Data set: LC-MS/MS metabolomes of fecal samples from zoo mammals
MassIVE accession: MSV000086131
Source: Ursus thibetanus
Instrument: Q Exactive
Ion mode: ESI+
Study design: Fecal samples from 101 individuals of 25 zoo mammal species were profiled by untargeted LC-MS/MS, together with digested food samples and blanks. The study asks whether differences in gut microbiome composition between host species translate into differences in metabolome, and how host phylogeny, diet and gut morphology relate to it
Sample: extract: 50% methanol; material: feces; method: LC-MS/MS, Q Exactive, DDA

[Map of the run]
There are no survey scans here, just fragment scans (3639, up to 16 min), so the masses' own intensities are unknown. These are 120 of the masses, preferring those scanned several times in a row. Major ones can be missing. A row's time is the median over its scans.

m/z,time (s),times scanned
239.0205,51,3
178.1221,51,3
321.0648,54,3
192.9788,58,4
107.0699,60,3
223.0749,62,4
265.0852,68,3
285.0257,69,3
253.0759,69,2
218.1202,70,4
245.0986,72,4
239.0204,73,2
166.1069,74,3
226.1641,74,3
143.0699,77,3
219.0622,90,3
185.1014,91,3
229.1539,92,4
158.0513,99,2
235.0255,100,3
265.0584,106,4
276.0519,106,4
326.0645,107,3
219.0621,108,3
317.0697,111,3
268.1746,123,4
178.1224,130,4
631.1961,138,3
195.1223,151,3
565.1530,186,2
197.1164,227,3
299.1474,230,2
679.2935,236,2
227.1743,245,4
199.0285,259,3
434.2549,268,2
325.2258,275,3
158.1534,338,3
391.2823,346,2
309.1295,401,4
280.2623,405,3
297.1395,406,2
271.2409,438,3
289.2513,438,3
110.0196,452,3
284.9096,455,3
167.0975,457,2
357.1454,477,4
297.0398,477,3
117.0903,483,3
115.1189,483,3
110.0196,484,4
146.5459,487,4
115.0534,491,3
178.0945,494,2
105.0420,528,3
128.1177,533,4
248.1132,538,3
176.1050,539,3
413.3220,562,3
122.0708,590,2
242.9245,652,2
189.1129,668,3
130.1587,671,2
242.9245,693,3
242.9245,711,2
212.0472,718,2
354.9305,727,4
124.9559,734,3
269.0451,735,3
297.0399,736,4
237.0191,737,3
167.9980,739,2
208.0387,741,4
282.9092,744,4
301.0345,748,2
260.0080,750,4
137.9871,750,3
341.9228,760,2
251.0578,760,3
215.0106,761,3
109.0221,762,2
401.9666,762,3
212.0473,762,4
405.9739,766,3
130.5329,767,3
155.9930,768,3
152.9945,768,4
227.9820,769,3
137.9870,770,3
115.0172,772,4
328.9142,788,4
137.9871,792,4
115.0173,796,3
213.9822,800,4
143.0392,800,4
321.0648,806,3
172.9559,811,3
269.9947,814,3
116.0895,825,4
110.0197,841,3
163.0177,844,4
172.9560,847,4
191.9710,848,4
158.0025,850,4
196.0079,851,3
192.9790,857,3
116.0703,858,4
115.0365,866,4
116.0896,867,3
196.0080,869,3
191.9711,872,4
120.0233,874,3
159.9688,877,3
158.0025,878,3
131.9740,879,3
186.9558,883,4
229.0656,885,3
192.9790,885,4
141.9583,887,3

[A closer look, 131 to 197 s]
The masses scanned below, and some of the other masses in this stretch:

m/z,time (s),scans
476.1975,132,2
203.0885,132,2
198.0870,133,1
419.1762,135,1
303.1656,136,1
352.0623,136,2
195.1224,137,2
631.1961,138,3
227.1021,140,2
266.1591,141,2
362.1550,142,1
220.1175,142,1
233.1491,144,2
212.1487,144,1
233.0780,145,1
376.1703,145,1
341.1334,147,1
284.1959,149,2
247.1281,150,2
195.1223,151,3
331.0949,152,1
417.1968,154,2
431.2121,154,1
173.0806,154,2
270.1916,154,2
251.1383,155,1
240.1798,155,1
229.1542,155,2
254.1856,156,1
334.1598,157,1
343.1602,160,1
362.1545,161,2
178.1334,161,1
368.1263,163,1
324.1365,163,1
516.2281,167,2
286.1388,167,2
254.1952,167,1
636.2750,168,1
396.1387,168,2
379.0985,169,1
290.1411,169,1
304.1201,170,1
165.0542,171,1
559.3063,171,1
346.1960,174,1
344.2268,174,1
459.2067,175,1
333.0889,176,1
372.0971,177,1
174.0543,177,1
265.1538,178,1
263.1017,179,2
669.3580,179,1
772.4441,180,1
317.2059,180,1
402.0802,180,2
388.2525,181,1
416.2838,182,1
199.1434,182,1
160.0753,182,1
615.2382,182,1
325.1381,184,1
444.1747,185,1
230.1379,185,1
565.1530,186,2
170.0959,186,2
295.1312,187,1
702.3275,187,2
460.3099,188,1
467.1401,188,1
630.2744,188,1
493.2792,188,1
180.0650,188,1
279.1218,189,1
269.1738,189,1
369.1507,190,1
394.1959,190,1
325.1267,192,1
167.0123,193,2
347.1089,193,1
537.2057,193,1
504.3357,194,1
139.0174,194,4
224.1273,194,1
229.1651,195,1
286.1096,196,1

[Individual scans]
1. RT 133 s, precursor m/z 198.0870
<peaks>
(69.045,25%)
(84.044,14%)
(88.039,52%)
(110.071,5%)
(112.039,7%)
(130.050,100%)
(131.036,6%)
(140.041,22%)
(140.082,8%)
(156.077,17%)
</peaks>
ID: C8H12N3O3+; most likely C8H11N3O3 as [M+H]+. No structure assigned. Likely class: Carboxylic acids and derivatives.
Fragment ions:
  69.045 C3H5N2+
  84.044 C4H6NO+
  88.039 C3H6NO2+
  110.071 C5H8N3+ (loss of C3H4O3)
  112.039 C5H6NO2+ (loss of C3H6N2O)
  130.050 C5H8NO3+ (loss of C3H4N2)
  140.082 C6H10N3O+ (loss of C2H2O2)
  156.077 C6H10N3O2+ (loss of C2H2O)
Chance of each structure for C8H11N3O3 [M+H]+:
  0.11 2-acetamido-3-pyrazol-1-ylpropanoic acid, CC(=O)NC(Cn1cccn1)C(=O)O (in silico)
  0.89 something else

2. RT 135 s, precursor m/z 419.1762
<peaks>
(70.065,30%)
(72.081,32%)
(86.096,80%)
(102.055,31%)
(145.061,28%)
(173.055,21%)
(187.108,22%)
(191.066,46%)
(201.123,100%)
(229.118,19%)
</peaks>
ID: C16H27N4O9+; most likely C16H26N4O9 as [M+H]+. No structure assigned. Likely class: Polypeptides.
Fragment ions:
  70.065 C4H8N+
  72.081 C4H10N+
  86.096 C5H12N+
  102.055 C4H8NO2+
  145.061 C5H9N2O3+
  173.055 C6H9N2O4+
  187.108 C8H15N2O3+
  191.066 C6H11N2O5+
  201.123 C9H17N2O3+
  229.118 C10H17N2O4+

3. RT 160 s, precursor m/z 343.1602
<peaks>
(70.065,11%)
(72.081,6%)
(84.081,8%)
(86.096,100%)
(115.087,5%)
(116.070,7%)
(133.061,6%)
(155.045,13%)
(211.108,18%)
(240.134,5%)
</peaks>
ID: Best ion formula, uncertain: C14H23N4O6+. Another ion of the same compound would help confirm this.
Fragment ions:
  70.065 C4H8N+
  72.081 C4H10N+
  84.081 C5H10N+
  86.096 C5H12N+
  115.087 C5H11N2O+
  116.070 C5H10NO2+
  133.061 C4H9N2O3+
  155.045 C6H7N2O3+
  211.108 C10H15N2O3+
  240.134 C11H18N3O3+

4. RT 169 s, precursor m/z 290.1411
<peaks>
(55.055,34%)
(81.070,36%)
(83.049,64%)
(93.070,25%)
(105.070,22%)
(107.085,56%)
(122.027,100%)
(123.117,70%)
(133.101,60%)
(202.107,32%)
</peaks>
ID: Candidate ion formulas, none certain: C13H24NO4S+ 0.89. Top candidate: [M+H]+ of C13H23NO4S. Under C13H24NO4S+: assigned ions: 202.107 C9H16NO4+, 133.101 C10H13+, 123.117 C9H15+, 122.027 C3H8NO2S+, 107.085 C8H11+, 105.070 C8H9+, 93.070 C7H9+, 83.049 C5H7O+, 81.070 C6H9+, 55.055 C4H7+. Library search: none. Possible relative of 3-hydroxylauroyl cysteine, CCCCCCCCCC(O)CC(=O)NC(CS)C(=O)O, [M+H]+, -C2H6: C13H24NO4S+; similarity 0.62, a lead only.

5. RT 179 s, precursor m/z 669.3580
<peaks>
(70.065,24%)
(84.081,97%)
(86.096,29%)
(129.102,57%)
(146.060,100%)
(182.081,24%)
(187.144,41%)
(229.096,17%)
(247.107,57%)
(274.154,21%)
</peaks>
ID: Small ions: 129.102 C6H13N2O+, 86.096 C5H12N+, 84.081 C5H10N+, 70.065 C4H8N+. Possible markers: 86.096 (leucine or isoleucine immonium), 84.081 (lysine or pipecolate immonium), 70.065 (proline immonium). No formula scored well. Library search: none.

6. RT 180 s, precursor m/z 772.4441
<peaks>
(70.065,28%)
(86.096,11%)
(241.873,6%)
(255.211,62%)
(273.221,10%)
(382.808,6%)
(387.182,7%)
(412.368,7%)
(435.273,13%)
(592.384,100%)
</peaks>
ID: Mass differences fit C6H12O6 to 592.384. Small ions: 86.096 C5H12N+, 70.065 C4H8N+. Possible markers: 70.065 (proline immonium). No formula scored well. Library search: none.

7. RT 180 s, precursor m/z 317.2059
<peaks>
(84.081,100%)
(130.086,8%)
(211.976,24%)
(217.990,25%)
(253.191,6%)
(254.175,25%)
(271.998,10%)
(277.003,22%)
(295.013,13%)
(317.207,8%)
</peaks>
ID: C15H29N2O5+; most likely C15H28N2O5 as [M+H]+. No structure assigned. Likely class: Carboxylic acids and derivatives.
Fragment ions:
  84.081 C5H10N+
  130.086 C6H12NO2+
  253.191 C14H25N2O2+ (loss of CH2O2 + H2O)
  254.175 C14H24NO3+ (loss of CH5NO2)
  317.207 C15H29N2O5+ precursor
Chance of each structure for C15H28N2O5 [M+H]+:
  0.17 9-[[(5S)-5-amino-5-carboxypentyl]amino]-9-oxononanoic acid, NC(CCCCNC(=O)CCCCCCCC(=O)O)C(=O)O
  0.11 9-[[(1S)-5-amino-1-carboxypentyl]amino]-9-oxononanoic acid, NCCCCC(NC(=O)CCCCCCCC(=O)O)C(=O)O (in silico)
  0.72 something else

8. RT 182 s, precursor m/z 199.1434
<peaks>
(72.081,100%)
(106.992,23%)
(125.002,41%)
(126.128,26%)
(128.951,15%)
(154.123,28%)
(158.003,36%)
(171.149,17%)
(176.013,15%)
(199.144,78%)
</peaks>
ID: Best ion formula, uncertain: C10H19N2O2+.
Fragment ions:
  72.081 C4H10N+
  126.128 C8H16N+ (loss of C2H3NO2)
  154.123 C9H16NO+ (loss of CH3NO)
  171.149 C9H19N2O+ (loss of CO)
  199.144 C10H19N2O2+ precursor
Chance of each structure:
  0.35 3,6-Diisopropylpiperazine-2,5-dione, CC(C)C1NC(=O)C(C(C)C)NC1=O as [M+H]+
  0.04 Valylvaline, CC(C)C(N)C(=O)NC(C(=O)O)C(C)C as [M+H-H2O]+
  0.04 3-ethyl-3-methyl-6-propan-2-ylpiperazine-2,5-dione, CCC1(C)NC(=O)C(C(C)C)NC1=O as [M+H]+
  0.57 something else

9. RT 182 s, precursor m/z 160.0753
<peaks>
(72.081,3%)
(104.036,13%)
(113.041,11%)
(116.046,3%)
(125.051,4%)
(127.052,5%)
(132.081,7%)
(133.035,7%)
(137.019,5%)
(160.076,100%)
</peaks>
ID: Best ion formula, uncertain: C10H10NO+. This scan alone may not settle the call.

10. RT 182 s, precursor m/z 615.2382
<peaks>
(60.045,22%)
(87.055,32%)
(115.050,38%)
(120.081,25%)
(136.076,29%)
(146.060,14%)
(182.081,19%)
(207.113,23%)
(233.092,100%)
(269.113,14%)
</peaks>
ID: Small ions: 136.076 C8H10NO+, 120.081 C8H10N+, 115.050 C4H7N2O2+, 87.055 C3H7N2O+, 60.045 C2H6NO+. Possible markers: 136.076 (tyrosine immonium), 120.081 (phenylalanine immonium). Candidate ion formulas, none certain: C28H35N6O10+ 0.15. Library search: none.

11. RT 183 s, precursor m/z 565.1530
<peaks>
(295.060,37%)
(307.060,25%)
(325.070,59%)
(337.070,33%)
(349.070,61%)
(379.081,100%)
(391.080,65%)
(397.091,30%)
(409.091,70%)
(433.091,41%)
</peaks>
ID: Ion formula C26H29O14+; adduct and structure open. Likely class: Flavonoids.
Fragment ions:
  295.060 C17H11O5+
  307.060 C18H11O5+
  325.070 C18H13O6+
  337.070 C19H13O6+
  397.091 C21H17O8+
  433.091 C24H17O8+

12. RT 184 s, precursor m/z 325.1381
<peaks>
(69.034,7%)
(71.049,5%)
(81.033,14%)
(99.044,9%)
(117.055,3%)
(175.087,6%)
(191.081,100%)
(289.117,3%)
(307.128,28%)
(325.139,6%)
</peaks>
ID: [M+H]+ of C15H20N2O6, probably Quinoxalinedione + 2Methyl +, Cc1cc2[nH]c(=O)c(=O)n(CC(O)C(O)C(O)CO)c2cc1C. Likely class: Diazanaphthalenes.
Fragment ions:
  69.034 C4H5O+
  71.049 C4H7O+
  81.033 C5H5O+
  99.044 C5H7O2+
  175.087 C10H11N2O+
  191.081 C10H11N2O2+ (piece *n1c(=O)c(=O)[nH]c2cc(C)c(C)cc21)
  307.128 C15H19N2O5+ (loss of H2O)
  325.139 C15H21N2O6+ precursor
Chance of each structure for C15H20N2O6 [M+H]+:
  0.84 Quinoxalinedione + 2Methyl +, Cc1cc2[nH]c(=O)c(=O)n(CC(O)C(O)C(O)CO)c2cc1C
  0.16 something else

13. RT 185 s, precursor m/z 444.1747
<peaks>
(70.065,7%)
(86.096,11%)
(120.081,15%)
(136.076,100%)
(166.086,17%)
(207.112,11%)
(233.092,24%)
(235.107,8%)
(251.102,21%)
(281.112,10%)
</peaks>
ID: [M+H]+ of C22H25N3O7; probably Tyr-Asp-Phe, NC(Cc1ccc(O)cc1)C(=O)NC(CC(=O)O)C(=O)NC(Cc1ccccc1)C(=O)O or a near isomer.
Fragment ions:
  70.065 C4H8N+
  86.096 C5H12N+
  120.081 C8H10N+
  136.076 C8H10NO+
  166.086 C9H12NO2+
  207.112 C11H15N2O2+
  233.092 C12H13N2O3+
  235.107 C12H15N2O3+
  251.102 C12H15N2O4+
  281.112 C13H17N2O5+

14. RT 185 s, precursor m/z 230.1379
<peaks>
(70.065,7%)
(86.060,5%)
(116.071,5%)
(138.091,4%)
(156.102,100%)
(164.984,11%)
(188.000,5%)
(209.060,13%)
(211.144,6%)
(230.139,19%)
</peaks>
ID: C11H20NO4+; most likely C11H19NO4 as [M+H]+. No structure assigned. This scan alone may not settle the call.
Fragment ions:
  70.065 C4H8N+
  86.060 C4H8NO+
  116.071 C5H10NO2+
  138.091 C8H12NO+ (loss of C3H8O3)
  156.102 C8H14NO2+ (loss of C3H6O2)
  230.139 C11H20NO4+ precursor

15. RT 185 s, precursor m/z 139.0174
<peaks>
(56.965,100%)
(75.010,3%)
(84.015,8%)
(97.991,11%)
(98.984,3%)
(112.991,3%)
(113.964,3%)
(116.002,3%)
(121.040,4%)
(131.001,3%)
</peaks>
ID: Reads as calcium adduct ion (CaC4H7N2O+).

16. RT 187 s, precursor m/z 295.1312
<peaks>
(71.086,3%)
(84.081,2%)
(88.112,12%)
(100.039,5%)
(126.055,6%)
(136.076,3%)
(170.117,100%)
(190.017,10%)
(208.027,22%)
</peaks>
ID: Best ion formula, uncertain: C19H19O3+. The call may need more than this one scan. Much of the strong signal is not assigned to this ion.

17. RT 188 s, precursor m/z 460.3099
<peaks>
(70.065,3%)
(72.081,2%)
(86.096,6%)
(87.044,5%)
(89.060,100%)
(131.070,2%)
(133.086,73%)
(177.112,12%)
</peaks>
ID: C20H46NO10+; most likely C20H42O10 as [M+NH4]+. No structure assigned. Likely class: Organooxygen compounds.
Fragment ions:
  87.044 C4H7O2+
  89.060 C4H9O2+
  133.086 C6H13O3+
  177.112 C8H17O4+

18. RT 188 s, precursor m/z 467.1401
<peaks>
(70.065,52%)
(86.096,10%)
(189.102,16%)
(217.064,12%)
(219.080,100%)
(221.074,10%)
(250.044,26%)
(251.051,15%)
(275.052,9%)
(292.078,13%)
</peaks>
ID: C20H27N4O5S2+; most likely C20H26N4O5S2 as [M+H]+. No structure assigned.
Fragment ions:
  70.065 C4H8N+
  86.096 C5H12N+
  189.102 C11H13N2O+
  221.074 C11H13N2OS+
Chance of each structure for C20H26N4O5S2 [M+H]+:
  0.16 NC1CSSCC(C(=O)O)NC(=O)C2CCCN2C(=O)C(Cc2ccccc2)NC1=O (in silico)
  0.84 something else

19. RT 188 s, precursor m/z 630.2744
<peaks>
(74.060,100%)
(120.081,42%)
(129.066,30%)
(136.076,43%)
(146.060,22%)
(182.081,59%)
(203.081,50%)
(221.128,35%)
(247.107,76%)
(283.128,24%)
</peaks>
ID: Best ion formula, uncertain: C30H40N5O10+.
Fragment ions:
  74.060 C3H8NO+
  120.081 C8H10N+
  129.066 C5H9N2O2+
  136.076 C8H10NO+
  146.060 C9H8NO+
  182.081 C9H12NO3+
  203.081 C11H11N2O2+
  221.128 C12H17N2O2+
  247.107 C13H15N2O3+
  283.128 C13H19N2O5+

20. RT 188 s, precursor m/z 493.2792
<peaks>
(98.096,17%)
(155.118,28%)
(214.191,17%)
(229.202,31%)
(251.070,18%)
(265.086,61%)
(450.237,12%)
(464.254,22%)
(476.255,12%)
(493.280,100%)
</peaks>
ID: Tentatively O=C1C2c3cc(ccc3OC2c2ccc(O)cc2)C2CC(O)=NCCCN1CCCCNCCCN2 or a related isomer (C28H36N4O4, [M+H]+). Likely class: 2-arylbenzofuran flavonoids.
Fragment ions:
  98.096 C6H12N+
  155.118 C8H15N2O+
  214.191 C11H24N3O+
  229.202 C11H25N4O+
  251.070 C16H11O3+
  265.086 C17H13O3+
  450.237 C26H32N3O4+ (loss of C2H5N)
  464.254 C27H34N3O4+ (loss of CH3N)
  476.255 C28H34N3O4+ (loss of NH3)
  493.280 C28H37N4O4+ precursor
Chance of each structure for C28H36N4O4 [M+H]+:
  0.35 O=C1C2c3cc(ccc3OC2c2ccc(O)cc2)C2CC(O)=NCCCN1CCCCNCCCN2
  0.12 O=C1CC2NCCCNCCCCN(CCCN1)C(=O)C=Cc1ccc(O)c(c1)Oc1ccc2cc1
  0.11 O=C1CC2NCCCNCCCCN(CCCN1)C(=O)C1c3c(cccc32)OC1c1ccc(O)cc1
  0.06 O=C1CC2NCCCCNCCCN(CCCN1)C(=O)C1c3cc2ccc3OC1c1ccc(O)cc1
  0.36 something else

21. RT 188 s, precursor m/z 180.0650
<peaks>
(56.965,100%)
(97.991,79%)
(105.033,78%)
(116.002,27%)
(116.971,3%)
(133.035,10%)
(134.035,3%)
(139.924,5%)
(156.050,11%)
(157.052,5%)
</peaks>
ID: Ion formula C9H10NO3+; adduct and structure open. Much of the strong signal is not assigned to this ion.

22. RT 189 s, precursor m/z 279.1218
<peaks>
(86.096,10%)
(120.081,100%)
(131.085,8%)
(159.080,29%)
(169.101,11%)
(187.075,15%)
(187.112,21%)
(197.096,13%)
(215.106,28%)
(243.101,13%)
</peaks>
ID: Mass differences fit 2 H2O to 243.101, CH2O2 + H2O to 215.106. Small ions: 169.101 C13H13+, 131.085 C10H11+, 120.081 C8H10N+, 86.096 C5H12N+. Possible markers: 120.081 (phenylalanine immonium). No formula scored well. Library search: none.

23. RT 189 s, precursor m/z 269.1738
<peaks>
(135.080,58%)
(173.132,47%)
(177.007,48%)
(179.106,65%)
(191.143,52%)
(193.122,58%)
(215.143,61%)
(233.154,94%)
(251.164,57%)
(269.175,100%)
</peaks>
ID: Mass differences fit H2O to 251.164, 2 H2O to 233.154, 3 H2O to 215.143. Small ions: 135.080 C9H11O+. No formula scored well. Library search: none.

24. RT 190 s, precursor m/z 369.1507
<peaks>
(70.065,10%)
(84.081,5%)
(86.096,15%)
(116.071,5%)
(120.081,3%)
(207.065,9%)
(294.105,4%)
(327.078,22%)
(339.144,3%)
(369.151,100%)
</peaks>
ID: Small ions: 120.081 C8H10N+, 116.071 C5H10NO2+, 86.096 C5H12N+, 84.081 C5H10N+, 70.065 C4H8N+. Possible markers: 86.096 (leucine or isoleucine immonium), 84.081 (lysine or pipecolate immonium), 70.065 (proline immonium). No formula scored well. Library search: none.

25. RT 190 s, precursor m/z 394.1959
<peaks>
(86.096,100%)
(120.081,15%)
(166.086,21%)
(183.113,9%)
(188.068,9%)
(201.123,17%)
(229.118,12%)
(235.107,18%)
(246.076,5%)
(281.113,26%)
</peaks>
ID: C19H28N3O6+; most likely C19H27N3O6 as [M+H]+. No structure assigned.
Fragment ions:
  86.096 C5H12N+
  120.081 C8H10N+
  166.086 C9H12NO2+
  183.113 C9H15N2O2+
  201.123 C9H17N2O3+
  229.118 C10H17N2O4+
  235.107 C12H15N2O3+
  246.076 C13H12NO4+
  281.113 C13H17N2O5+

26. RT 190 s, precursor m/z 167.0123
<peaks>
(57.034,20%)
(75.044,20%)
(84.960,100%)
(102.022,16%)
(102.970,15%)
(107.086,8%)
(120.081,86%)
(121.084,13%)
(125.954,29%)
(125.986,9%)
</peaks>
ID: Reads as calcium adduct ion (CaC5H7N2O2+). This scan alone may not settle the call.

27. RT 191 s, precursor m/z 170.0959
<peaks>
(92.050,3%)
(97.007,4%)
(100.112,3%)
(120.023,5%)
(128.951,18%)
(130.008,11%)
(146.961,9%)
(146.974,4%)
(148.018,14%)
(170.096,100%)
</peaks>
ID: Best ion formula, uncertain: C12H12N+.

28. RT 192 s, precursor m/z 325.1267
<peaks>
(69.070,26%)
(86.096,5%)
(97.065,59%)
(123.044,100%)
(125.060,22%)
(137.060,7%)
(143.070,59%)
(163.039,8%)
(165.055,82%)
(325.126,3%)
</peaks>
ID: C16H21O7+; most likely C16H20O7 as [M+H]+. No structure assigned.
Fragment ions:
  69.070 C5H9+
  97.065 C6H9O+
  123.044 C7H7O2+
  125.060 C7H9O2+
  137.060 C8H9O2+
  143.070 C7H11O3+
  163.039 C9H7O3+
  165.055 C9H9O3+
  325.126 C16H21O7+ precursor

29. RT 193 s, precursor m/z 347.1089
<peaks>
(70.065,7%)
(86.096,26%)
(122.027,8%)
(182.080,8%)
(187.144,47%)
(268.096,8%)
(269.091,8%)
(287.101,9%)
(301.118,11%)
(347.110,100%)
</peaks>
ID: Comes out with scan 28, and together they fit one molecule, C16H20O7, as [M+H]+ there and [M+Na]+ here. Going by this scan only: Small ions: 86.096 C5H12N+, 70.065 C4H8N+. Possible markers: 86.096 (leucine or isoleucine immonium). No formula scored well. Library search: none.

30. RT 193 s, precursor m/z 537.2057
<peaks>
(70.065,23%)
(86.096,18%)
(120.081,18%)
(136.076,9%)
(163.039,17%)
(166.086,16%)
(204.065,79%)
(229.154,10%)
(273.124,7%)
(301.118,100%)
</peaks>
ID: Best ion formula, uncertain: C25H33N2O11+.
Fragment ions:
  70.065 C4H8N+
  86.096 C5H12N+
  120.081 C8H10N+
  136.076 C8H10NO+
  163.039 C9H7O3+
  166.086 C9H12NO2+
  204.065 C11H10NO3+
  229.154 C11H21N2O3+
  273.124 C15H17N2O3+
  301.118 C16H17N2O4+

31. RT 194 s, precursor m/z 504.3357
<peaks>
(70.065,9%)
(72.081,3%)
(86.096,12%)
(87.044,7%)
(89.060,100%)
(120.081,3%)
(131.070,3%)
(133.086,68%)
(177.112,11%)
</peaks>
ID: [M+NH4]+ of C22H46O11; best candidate, uncertain: CCOCCOCCOCCOCCOCCOCCOCCOCCOCCOCCO. Likely class: Organooxygen compounds.
Fragment ions:
  87.044 C4H7O2+
  89.060 C4H9O2+
  133.086 C6H13O3+
  177.112 C8H17O4+
Chance of each structure for C22H46O11 [M+NH4]+:
  0.62 CCOCCOCCOCCOCCOCCOCCOCCOCCOCCOCCO
  0.03 OCCOCCOCCOCCOCCCCOCCOCCOCCOCCOCCO
  0.35 something else

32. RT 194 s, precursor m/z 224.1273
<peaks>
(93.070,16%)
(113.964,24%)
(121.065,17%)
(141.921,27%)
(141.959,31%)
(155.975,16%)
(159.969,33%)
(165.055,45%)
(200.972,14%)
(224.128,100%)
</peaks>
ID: Best ion formula, uncertain: C12H18NO3+. This scan alone may not settle the call.

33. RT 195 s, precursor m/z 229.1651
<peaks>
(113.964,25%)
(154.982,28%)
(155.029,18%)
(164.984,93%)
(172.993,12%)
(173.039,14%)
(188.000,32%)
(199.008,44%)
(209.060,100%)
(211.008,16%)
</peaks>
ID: Best ion formula, uncertain: C10H21N4O2+. The call may need more than this one scan. Much of the strong signal is not assigned to this ion.

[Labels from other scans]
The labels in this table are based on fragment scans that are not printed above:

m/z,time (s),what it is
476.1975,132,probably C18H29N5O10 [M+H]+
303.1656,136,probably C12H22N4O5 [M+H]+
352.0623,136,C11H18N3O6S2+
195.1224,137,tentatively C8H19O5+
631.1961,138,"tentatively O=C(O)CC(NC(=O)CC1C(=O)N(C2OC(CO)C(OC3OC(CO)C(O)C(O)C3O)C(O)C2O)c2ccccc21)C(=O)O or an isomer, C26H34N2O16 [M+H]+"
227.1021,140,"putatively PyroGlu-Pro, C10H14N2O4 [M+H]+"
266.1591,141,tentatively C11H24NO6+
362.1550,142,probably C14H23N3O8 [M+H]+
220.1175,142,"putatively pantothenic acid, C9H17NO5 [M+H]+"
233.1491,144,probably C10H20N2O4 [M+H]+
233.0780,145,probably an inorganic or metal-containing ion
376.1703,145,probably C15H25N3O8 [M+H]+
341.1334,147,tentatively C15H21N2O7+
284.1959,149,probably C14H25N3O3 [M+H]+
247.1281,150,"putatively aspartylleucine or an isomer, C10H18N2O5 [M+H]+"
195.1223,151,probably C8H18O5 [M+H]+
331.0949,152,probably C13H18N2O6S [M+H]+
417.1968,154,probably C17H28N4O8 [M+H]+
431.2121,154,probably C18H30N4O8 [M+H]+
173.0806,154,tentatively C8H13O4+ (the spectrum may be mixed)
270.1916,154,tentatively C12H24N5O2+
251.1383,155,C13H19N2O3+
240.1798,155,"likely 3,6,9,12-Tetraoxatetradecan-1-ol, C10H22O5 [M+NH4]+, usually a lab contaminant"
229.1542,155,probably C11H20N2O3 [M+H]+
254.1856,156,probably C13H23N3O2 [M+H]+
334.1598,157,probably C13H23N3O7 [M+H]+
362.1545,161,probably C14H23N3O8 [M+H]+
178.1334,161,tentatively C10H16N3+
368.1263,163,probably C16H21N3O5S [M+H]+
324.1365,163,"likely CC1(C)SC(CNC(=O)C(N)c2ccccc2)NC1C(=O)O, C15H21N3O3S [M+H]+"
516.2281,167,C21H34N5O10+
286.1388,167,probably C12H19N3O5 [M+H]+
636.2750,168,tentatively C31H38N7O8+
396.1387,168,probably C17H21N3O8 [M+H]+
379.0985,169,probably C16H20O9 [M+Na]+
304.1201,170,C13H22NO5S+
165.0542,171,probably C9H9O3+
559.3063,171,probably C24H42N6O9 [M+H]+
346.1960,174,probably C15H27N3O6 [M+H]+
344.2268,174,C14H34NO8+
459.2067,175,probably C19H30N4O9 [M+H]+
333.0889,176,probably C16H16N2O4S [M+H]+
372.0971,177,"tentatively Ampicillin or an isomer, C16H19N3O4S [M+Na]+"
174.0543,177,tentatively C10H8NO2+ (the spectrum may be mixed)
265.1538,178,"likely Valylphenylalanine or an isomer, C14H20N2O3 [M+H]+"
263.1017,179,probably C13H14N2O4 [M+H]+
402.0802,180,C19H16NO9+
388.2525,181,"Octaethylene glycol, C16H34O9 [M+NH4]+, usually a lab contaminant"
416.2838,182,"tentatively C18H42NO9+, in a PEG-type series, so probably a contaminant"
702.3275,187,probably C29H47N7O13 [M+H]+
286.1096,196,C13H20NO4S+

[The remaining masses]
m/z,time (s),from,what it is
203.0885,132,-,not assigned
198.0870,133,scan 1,probably C8H11N3O3 [M+H]+
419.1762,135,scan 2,probably C16H26N4O9 [M+H]+
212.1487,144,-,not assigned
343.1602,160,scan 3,tentatively C14H23N4O6+
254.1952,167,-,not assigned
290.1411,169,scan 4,not assigned
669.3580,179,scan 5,not assigned
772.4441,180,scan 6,not assigned
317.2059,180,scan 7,probably C15H28N2O5 [M+H]+
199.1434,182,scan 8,tentatively C10H19N2O2+
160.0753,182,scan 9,tentatively C10H10NO+
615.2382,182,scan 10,not assigned
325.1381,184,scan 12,"likely Quinoxalinedione + 2Methyl +, C15H20N2O6 [M+H]+"
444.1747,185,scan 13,"likely Tyr-Asp-Phe or an isomer, C22H25N3O7 [M+H]+"
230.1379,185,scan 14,probably C11H19NO4 [M+H]+
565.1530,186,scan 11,C26H29O14+
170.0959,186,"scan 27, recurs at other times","tentatively C12H12N+ (perhaps background, or a peak's tail)"
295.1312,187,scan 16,tentatively C19H19O3+ (the spectrum may be mixed)
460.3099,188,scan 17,"probably C20H42O10 [M+NH4]+, in a PEG-type series, so probably a contaminant"
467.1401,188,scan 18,probably C20H26N4O5S2 [M+H]+
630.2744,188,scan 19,tentatively C30H40N5O10+
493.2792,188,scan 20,"tentatively O=C1C2c3cc(ccc3OC2c2ccc(O)cc2)C2CC(O)=NCCCN1CCCCNCCCN2 or an isomer, C28H36N4O4 [M+H]+"
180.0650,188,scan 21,probably C9H10NO3+ (the spectrum may be mixed)
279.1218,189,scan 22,not assigned
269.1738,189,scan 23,not assigned
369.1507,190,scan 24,not assigned
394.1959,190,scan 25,probably C19H27N3O6 [M+H]+
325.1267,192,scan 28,probably C16H20O7 [M+H]+
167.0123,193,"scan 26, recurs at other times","probably a calcium adduct ion (perhaps background, or a peak's tail)"
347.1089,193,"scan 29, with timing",probably [M+Na]+ of the molecule that gives 325.1267 (C16H20O7)
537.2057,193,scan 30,tentatively C25H33N2O11+
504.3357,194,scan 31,"tentatively CCOCCOCCOCCOCCOCCOCCOCCOCCOCCOCCO, C22H46O11 [M+NH4]+, usually a lab contaminant"
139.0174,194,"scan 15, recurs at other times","probably a calcium adduct ion (perhaps background, or a peak's tail)"
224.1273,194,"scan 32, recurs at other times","tentatively C12H18NO3+ (perhaps background, or a peak's tail)"
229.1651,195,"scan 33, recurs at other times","tentatively C10H21N4O2+ (the spectrum may be mixed) (perhaps background, or a peak's tail)"

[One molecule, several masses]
- At 192 s, 2 masses probably come from one molecule, C16H20O7: 325.1267 [M+H]+ and 347.1089 [M+Na]+.